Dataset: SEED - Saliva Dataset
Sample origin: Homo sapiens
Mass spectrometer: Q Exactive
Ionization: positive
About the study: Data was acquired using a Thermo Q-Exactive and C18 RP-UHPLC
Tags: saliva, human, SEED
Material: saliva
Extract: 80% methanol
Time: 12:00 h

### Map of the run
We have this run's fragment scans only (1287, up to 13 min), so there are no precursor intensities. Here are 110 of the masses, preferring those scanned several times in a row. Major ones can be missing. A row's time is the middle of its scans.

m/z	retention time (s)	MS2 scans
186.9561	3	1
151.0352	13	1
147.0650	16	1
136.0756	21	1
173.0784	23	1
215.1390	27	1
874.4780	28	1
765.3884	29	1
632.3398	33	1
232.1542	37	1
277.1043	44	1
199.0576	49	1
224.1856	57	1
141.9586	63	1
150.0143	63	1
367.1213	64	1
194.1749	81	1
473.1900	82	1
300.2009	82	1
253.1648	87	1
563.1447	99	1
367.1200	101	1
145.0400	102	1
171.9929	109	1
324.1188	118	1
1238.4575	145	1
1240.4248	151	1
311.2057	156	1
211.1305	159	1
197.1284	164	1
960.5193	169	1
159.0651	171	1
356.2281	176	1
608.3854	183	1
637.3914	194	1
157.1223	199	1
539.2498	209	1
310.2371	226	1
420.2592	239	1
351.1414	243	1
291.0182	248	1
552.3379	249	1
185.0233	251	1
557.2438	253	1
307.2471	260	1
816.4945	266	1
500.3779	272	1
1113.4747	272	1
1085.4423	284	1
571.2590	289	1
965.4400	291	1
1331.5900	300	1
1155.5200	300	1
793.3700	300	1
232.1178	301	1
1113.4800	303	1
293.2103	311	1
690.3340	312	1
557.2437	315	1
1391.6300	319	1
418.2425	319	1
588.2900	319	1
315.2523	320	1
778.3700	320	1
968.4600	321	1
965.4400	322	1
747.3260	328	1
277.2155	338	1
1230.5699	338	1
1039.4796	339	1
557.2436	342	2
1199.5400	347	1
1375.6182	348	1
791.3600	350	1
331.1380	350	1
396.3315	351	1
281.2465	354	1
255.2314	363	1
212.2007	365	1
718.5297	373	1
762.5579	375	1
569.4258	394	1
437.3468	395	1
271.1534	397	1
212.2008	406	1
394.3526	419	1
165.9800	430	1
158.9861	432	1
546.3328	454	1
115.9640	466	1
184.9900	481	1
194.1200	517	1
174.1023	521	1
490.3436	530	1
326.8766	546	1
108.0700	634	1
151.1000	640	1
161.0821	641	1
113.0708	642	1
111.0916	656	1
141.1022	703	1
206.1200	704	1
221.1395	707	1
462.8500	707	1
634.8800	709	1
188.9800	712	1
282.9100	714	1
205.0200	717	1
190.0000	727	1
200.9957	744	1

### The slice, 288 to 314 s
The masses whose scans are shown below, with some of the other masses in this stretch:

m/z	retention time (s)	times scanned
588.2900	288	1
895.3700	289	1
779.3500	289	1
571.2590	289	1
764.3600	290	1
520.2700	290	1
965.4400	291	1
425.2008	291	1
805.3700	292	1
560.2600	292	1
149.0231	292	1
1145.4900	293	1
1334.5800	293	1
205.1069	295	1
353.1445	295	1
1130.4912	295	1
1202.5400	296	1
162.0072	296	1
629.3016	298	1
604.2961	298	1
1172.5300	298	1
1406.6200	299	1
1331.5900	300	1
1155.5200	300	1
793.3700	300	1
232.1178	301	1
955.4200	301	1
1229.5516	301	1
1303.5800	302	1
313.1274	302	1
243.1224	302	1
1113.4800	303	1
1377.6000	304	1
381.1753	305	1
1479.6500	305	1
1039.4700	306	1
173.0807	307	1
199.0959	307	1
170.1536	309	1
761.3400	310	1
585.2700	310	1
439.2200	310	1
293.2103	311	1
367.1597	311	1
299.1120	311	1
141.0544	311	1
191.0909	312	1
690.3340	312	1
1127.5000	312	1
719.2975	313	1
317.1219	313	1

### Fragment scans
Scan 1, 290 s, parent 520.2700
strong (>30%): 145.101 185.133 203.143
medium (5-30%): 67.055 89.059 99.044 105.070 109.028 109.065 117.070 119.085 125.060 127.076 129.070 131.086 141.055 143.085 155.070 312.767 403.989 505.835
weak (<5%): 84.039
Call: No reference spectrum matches. Candidate ion formulas, none certain: C31H38NO6+ 0.28; C26H43NNaO6S+ 0.08. Small ions: 145.101 C11H13+, 143.085 C11H11+, 141.055 C7H9O3+, 131.086 C10H11+, 129.070 C10H9+, 127.076 C7H11O2+, 125.060 C7H9O2+, 119.085 C9H11+, 117.070 C9H9+, 109.028 C6H5O2+, 105.070 C8H9+, 99.044 C5H7O2+, 89.059 C4H9O2+, 67.055 C5H7+.

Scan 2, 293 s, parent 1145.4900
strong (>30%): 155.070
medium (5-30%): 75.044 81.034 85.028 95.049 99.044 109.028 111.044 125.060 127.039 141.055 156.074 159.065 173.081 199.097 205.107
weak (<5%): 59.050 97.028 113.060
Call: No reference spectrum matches. Formula: undetermined. Small ions: 127.039 C6H7O3+, 125.060 C7H9O2+, 85.028 C4H5O2+, 81.034 C5H5O+, 75.044 C3H7O2+.

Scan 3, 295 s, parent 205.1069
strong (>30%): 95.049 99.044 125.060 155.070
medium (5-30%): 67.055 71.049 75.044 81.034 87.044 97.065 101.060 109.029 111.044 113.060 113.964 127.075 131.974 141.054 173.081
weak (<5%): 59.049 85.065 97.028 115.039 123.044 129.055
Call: The ion is C9H17O5+. (p = 0.99).
Assigned peaks: 59.049 C3H7O+ (C6H10O4 lost) | 67.055 C5H7+ (C4H10O5 lost) | 71.049 C4H7O+ (C5H10O4 lost) | 75.044 C3H7O2+ (C6H10O3 lost) | 81.034 C5H5O+ | 87.044 C4H7O2+ (C5H10O3 lost) | 95.049 C6H7O+ | 97.028 C5H5O2+ | 97.065 C6H9O+ (C3H8O4 lost) | 99.044 C5H7O2+ (C4H10O3 lost) | 101.060 C5H9O2+ (C4H8O3 lost) | 109.029 C6H5O2+ | 111.044 C6H7O2+ | 113.060 C6H9O2+ (C3H8O3 lost) | 123.044 C7H7O2+ | 125.060 C7H9O2+ | 127.075 C7H11O2+ (C2H6O3 lost) | 129.055 C6H9O3+ (C3H8O2 lost) | 141.054 C7H9O3+ | 155.070 C8H11O3+ | 173.081 C8H13O4+ (CH4O lost)

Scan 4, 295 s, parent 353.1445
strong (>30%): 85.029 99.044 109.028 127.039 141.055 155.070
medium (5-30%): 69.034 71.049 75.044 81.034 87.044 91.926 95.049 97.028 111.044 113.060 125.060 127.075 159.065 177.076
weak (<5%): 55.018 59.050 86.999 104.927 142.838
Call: The ion is C14H25O10+. (p = 0.94).
Assigned peaks: 59.050 C3H7O+ | 69.034 C4H5O+ | 71.049 C4H7O+ | 75.044 C3H7O2+ | 81.034 C5H5O+ | 85.029 C4H5O2+ | 87.044 C4H7O2+ | 95.049 C6H7O+ | 97.028 C5H5O2+ | 99.044 C5H7O2+ | 109.028 C6H5O2+ | 111.044 C6H7O2+ | 113.060 C6H9O2+ | 125.060 C7H9O2+ | 127.039 C6H7O3+ | 127.075 C7H11O2+ | 141.055 C7H9O3+ | 155.070 C8H11O3+ (C6H14O7 lost) | 159.065 C7H11O4+ (C7H14O6 lost) | 177.076 C7H13O5+ (C7H12O5 lost)

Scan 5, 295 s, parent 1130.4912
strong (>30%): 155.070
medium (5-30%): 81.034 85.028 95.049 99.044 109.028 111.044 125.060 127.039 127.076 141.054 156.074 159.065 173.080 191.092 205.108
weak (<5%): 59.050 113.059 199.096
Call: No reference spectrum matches. Formula: undetermined. Small ions: 127.076 C7H11O2+, 111.044 C6H7O2+, 109.028 C6H5O2+, 99.044 C5H7O2+, 95.049 C6H7O+, 85.028 C4H5O2+, 81.034 C5H5O+.

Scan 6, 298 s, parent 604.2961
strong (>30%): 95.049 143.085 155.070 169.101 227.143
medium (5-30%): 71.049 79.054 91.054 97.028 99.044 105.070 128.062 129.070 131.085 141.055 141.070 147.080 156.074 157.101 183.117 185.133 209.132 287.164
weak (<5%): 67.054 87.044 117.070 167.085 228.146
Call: Likely formula C28H42O13 ([M+NH4]+, ion C28H46NO13+). (p = 0.95).
Assigned peaks: 67.054 C5H7+ | 71.049 C4H7O+ | 79.054 C6H7+ | 87.044 C4H7O2+ | 91.054 C7H7+ | 95.049 C6H7O+ | 97.028 C5H5O2+ | 99.044 C5H7O2+ | 105.070 C8H9+ | 117.070 C9H9+ | 129.070 C10H9+ | 131.085 C10H11+ | 141.055 C7H9O3+ | 141.070 C11H9+ | 143.085 C11H11+ | 147.080 C10H11O+ | 155.070 C8H11O3+ | 157.101 C12H13+ | 167.085 C13H11+ | 169.101 C13H13+ | 183.117 C14H15+ | 185.133 C14H17+ | 209.132 C16H17+ | 227.143 C16H19O+ | 287.164 C18H23O3+

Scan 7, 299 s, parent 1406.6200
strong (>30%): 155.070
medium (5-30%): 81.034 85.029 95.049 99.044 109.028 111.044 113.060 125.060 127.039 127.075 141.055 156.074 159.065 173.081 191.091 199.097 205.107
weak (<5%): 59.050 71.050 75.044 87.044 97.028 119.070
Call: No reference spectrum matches. Formula: undetermined. Small ions: 155.070 C8H11O3+, 127.039 C6H7O3+, 111.044 C6H7O2+, 109.028 C6H5O2+, 85.029 C4H5O2+, 81.034 C5H5O+.

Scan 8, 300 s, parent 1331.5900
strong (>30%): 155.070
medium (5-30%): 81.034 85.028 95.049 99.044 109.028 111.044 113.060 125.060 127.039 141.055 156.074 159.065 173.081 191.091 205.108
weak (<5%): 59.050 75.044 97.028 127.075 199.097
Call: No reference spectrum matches. Formula: undetermined. Small ions: 155.070 C8H11O3+, 125.060 C7H9O2+, 109.028 C6H5O2+, 95.049 C6H7O+, 85.028 C4H5O2+, 81.034 C5H5O+.

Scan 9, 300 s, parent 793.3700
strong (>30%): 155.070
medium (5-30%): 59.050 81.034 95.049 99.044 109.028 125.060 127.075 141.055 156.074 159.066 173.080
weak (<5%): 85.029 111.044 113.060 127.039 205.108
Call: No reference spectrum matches. Formula: undetermined. Small ions: 141.055 C7H9O3+, 127.075 C7H11O2+, 109.028 C6H5O2+, 81.034 C5H5O+, 59.050 C3H7O+.

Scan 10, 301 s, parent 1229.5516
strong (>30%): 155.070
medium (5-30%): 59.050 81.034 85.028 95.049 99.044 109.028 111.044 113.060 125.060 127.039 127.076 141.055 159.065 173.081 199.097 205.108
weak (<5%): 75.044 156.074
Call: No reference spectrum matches. Formula: undetermined. Small ions: 127.076 C7H11O2+, 127.039 C6H7O3+, 125.060 C7H9O2+, 109.028 C6H5O2+, 99.044 C5H7O2+, 85.028 C4H5O2+, 81.034 C5H5O+, 59.050 C3H7O+.

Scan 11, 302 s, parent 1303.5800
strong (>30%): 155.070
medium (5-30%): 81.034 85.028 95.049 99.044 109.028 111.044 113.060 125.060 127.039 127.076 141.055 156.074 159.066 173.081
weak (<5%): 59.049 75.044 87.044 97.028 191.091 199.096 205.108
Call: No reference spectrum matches. Formula: undetermined. Small ions: 155.070 C8H11O3+, 127.076 C7H11O2+, 127.039 C6H7O3+, 99.044 C5H7O2+, 95.049 C6H7O+, 85.028 C4H5O2+, 81.034 C5H5O+.

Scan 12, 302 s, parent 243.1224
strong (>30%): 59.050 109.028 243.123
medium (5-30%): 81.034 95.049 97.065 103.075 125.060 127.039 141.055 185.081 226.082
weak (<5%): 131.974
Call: The ion is C12H19O5+. (p = 0.99).
Assigned peaks: 59.050 C3H7O+ (C9H12O4 lost) | 81.034 C5H5O+ (C7H14O4 lost) | 95.049 C6H7O+ (C6H12O4 lost) | 97.065 C6H9O+ (C6H10O4 lost) | 103.075 C5H11O2+ (C7H8O3 lost) | 109.028 C6H5O2+ (C6H14O3 lost) | 125.060 C7H9O2+ (C5H10O3 lost) | 127.039 C6H7O3+ (C6H12O2 lost) | 141.055 C7H9O3+ (C5H10O2 lost) | 185.081 C9H13O4+ (C3H6O lost) | 243.123 precursor

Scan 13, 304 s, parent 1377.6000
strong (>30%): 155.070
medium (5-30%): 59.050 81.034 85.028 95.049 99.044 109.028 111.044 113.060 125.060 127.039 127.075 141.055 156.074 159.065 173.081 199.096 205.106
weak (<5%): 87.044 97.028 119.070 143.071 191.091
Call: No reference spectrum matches. Formula: undetermined. Small ions: 113.060 C6H9O2+, 109.028 C6H5O2+, 85.028 C4H5O2+, 81.034 C5H5O+, 59.050 C3H7O+.

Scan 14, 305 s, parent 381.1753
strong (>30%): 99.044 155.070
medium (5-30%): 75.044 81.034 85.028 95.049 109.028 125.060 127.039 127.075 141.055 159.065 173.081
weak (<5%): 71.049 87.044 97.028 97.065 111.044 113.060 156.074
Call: The ion is C16H29O10+. (p = 0.98).
Assigned peaks: 71.049 C4H7O+ | 75.044 C3H7O2+ | 81.034 C5H5O+ | 85.028 C4H5O2+ | 95.049 C6H7O+ | 99.044 C5H7O2+ | 109.028 C6H5O2+ | 111.044 C6H7O2+ | 113.060 C6H9O2+ | 125.060 C7H9O2+ | 127.039 C6H7O3+ | 127.075 C7H11O2+ | 141.055 C7H9O3+ | 155.070 C8H11O3+ | 159.065 C7H11O4+ | 173.081 C8H13O4+

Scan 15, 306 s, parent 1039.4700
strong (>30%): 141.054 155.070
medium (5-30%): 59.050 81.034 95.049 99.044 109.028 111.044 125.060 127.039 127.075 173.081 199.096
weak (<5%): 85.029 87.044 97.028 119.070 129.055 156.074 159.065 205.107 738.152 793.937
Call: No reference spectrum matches. Formula: undetermined. Small ions: 125.060 C7H9O2+, 111.044 C6H7O2+, 109.028 C6H5O2+, 95.049 C6H7O+, 81.034 C5H5O+, 59.050 C3H7O+.

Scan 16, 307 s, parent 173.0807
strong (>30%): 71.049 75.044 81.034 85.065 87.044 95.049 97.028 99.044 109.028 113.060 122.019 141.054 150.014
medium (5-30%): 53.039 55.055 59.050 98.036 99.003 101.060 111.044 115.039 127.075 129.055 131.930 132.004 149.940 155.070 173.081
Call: The ion is C8H13O4+. (p = 1.00).
Assigned peaks: 53.039 C4H5+ (C4H8O4 lost) | 55.055 C4H7+ (C4H6O4 lost) | 59.050 C3H7O+ (C5H6O3 lost) | 71.049 C4H7O+ (C4H6O3 lost) | 75.044 C3H7O2+ (C5H6O2 lost) | 81.034 C5H5O+ (C3H8O3 lost) | 85.065 C5H9O+ (C3H4O3 lost) | 87.044 C4H7O2+ (C4H6O2 lost) | 95.049 C6H7O+ (C2H6O3 lost) | 97.028 C5H5O2+ (C3H8O2 lost) | 99.044 C5H7O2+ (C3H6O2 lost) | 101.060 C5H9O2+ (C3H4O2 lost) | 109.028 C6H5O2+ | 111.044 C6H7O2+ (C2H6O2 lost) | 113.060 C6H9O2+ (C2H4O2 lost) | 115.039 C5H7O3+ (C3H6O lost) | 127.075 C7H11O2+ (CH2O2 lost) | 129.055 C6H9O3+ (C2H4O lost) | 141.054 C7H9O3+ (CH4O lost) | 155.070 C8H11O3+ (H2O lost) | 173.081 precursor

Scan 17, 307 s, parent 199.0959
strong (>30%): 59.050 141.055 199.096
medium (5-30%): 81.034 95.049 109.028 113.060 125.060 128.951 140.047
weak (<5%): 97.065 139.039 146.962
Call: The ion is C10H15O4+. (p = 0.99).
Assigned peaks: 59.050 C3H7O+ (C7H8O3 lost) | 81.034 C5H5O+ (C5H10O3 lost) | 95.049 C6H7O+ (C4H8O3 lost) | 97.065 C6H9O+ (C4H6O3 lost) | 109.028 C6H5O2+ (C4H10O2 lost) | 113.060 C6H9O2+ (C4H6O2 lost) | 125.060 C7H9O2+ (C3H6O2 lost) | 140.047 C7H8O3+• | 141.055 C7H9O3+ (C3H6O lost) | 199.096 precursor

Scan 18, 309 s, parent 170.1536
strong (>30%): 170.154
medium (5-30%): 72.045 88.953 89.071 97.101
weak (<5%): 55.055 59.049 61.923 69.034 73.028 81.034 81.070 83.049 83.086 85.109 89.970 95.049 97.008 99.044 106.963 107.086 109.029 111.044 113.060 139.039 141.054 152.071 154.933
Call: Likely formula C10H19NO ([M+H]+, ion C10H20NO+).

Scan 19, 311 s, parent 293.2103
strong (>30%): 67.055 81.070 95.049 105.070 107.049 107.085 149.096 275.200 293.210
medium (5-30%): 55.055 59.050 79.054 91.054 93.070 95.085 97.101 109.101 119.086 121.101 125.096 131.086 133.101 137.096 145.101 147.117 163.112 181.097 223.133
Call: The ion is C18H29O3+. (p = 1.00).
Assigned peaks: 55.055 C4H7+ | 59.050 C3H7O+ | 67.055 C5H7+ | 79.054 C6H7+ | 81.070 C6H9+ | 91.054 C7H7+ | 93.070 C7H9+ | 95.049 C6H7O+ (C12H22O2 lost) | 95.085 C7H11+ (C11H18O3 lost) | 97.101 C7H13+ (C11H16O3 lost) | 105.070 C8H9+ (C10H20O3 lost) | 107.049 C7H7O+ (C11H22O2 lost) | 107.085 C8H11+ (C10H18O3 lost) | 109.101 C8H13+ (C10H16O3 lost) | 119.086 C9H11+ (C9H18O3 lost) | 121.101 C9H13+ (C9H16O3 lost) | 125.096 C8H13O+ (C10H16O2 lost) | 131.086 C10H11+ (C8H18O3 lost) | 133.101 C10H13+ (C8H16O3 lost) | 137.096 C9H13O+ (C9H16O2 lost) | 145.101 C11H13+ (C7H16O3 lost) | 147.117 C11H15+ (C7H14O3 lost) | 149.096 C10H13O+ (C8H16O2 lost) | 163.112 C11H15O+ (C7H14O2 lost) | 223.133 C13H19O3+ (C5H10 lost) | 275.200 C18H27O2+ (H2O lost) | 293.210 precursor

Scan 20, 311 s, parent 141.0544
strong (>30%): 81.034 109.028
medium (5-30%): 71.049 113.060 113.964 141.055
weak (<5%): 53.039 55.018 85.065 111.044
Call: The ion is C7H9O3+. (p = 1.00).
Assigned peaks: 53.039 C4H5+ (C3H4O3 lost) | 71.049 C4H7O+ (C3H2O2 lost) | 81.034 C5H5O+ (C2H4O2 lost) | 109.028 C6H5O2+ (CH4O lost) | 111.044 C6H7O2+ (CH2O lost) | 113.060 C6H9O2+ (CO lost) | 141.055 precursor

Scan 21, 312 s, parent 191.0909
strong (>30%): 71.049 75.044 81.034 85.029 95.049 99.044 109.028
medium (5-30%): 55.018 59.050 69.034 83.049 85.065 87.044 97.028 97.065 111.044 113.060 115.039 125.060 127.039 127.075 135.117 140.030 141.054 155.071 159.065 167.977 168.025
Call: The ion is C8H15O5+. (p = 1.00).
Assigned peaks: 55.018 C3H3O+ (C5H12O4 lost) | 59.050 C3H7O+ (C5H8O4 lost) | 69.034 C4H5O+ (C4H10O4 lost) | 71.049 C4H7O+ (C4H8O4 lost) | 75.044 C3H7O2+ (C5H8O3 lost) | 81.034 C5H5O+ | 83.049 C5H7O+ (C3H8O4 lost) | 85.029 C4H5O2+ (C4H10O3 lost) | 85.065 C5H9O+ (C3H6O4 lost) | 87.044 C4H7O2+ (C4H8O3 lost) | 95.049 C6H7O+ | 97.028 C5H5O2+ | 97.065 C6H9O+ (C2H6O4 lost) | 99.044 C5H7O2+ (C3H8O3 lost) | 109.028 C6H5O2+ | 111.044 C6H7O2+ | 113.060 C6H9O2+ (C2H6O3 lost) | 115.039 C5H7O3+ (C3H8O2 lost) | 125.060 C7H9O2+ | 127.039 C6H7O3+ | 127.075 C7H11O2+ (CH2O2 + H2O lost) | 141.054 C7H9O3+ | 155.071 C8H11O3+ (2 H2O lost) | 159.065 C7H11O4+ (CH4O lost)
Possible structures (probability): 0.10 2,3-dimethoxy-6,8-dioxabicyclo[3.2.1]octan-4-ol, COC1C2COC(O2)C(O)C1OC as [M+H]+ | 0.09 COCC1OC(O)C(OC)C(O)C1O as [M+H-H2O]+ | 0.81 other

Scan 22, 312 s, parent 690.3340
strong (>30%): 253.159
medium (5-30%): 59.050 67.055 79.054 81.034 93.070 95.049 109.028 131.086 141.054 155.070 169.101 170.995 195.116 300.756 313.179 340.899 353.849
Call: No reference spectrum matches. Candidate ion formulas, none certain: C32H52NO15+ 0.56. Top candidate: [M+NH4]+ of C32H48O15. If C32H52NO15+: assigned product ions: 313.179 C20H25O3+, 253.159 C18H21O+, 195.116 C15H15+, 169.101 C13H13+, 155.070 C8H11O3+, 141.054 C7H9O3+, 131.086 C10H11+, 109.028 C6H5O2+, 95.049 C6H7O+, 93.070 C7H9+, 81.034 C5H5O+, 79.054 C6H7+, 67.055 C5H7+, 59.050 C3H7O+.

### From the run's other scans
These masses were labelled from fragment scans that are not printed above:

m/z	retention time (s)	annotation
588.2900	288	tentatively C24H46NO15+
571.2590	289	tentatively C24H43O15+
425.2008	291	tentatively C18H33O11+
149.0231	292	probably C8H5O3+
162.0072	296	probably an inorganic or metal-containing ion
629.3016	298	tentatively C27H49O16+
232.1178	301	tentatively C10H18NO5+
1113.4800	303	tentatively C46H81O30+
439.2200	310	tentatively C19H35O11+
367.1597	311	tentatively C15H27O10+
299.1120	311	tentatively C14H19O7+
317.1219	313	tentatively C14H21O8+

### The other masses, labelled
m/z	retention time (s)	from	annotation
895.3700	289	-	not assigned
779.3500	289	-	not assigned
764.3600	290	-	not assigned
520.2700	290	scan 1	not assigned
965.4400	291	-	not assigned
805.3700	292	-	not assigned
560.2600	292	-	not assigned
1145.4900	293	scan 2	not assigned
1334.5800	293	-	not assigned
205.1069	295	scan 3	C9H17O5+
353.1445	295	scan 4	C14H25O10+
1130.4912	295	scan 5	not assigned
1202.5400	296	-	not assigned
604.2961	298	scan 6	probably C28H42O13 [M+NH4]+
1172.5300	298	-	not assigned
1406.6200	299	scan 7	not assigned
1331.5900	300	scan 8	not assigned
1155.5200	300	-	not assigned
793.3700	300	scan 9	not assigned
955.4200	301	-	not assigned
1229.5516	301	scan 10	not assigned
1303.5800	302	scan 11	not assigned
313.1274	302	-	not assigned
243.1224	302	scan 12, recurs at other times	C12H19O5+ (perhaps background, or a peak's tail)
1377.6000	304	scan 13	not assigned
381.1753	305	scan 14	C16H29O10+
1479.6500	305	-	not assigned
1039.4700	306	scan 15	not assigned
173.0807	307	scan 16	C8H13O4+
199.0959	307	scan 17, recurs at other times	C10H15O4+ (perhaps background, or a peak's tail)
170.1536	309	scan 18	probably C10H19NO [M+H]+
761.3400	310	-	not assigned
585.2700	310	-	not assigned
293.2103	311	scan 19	C18H29O3+
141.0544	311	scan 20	C7H9O3+
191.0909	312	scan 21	C8H15O5+
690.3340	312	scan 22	not assigned
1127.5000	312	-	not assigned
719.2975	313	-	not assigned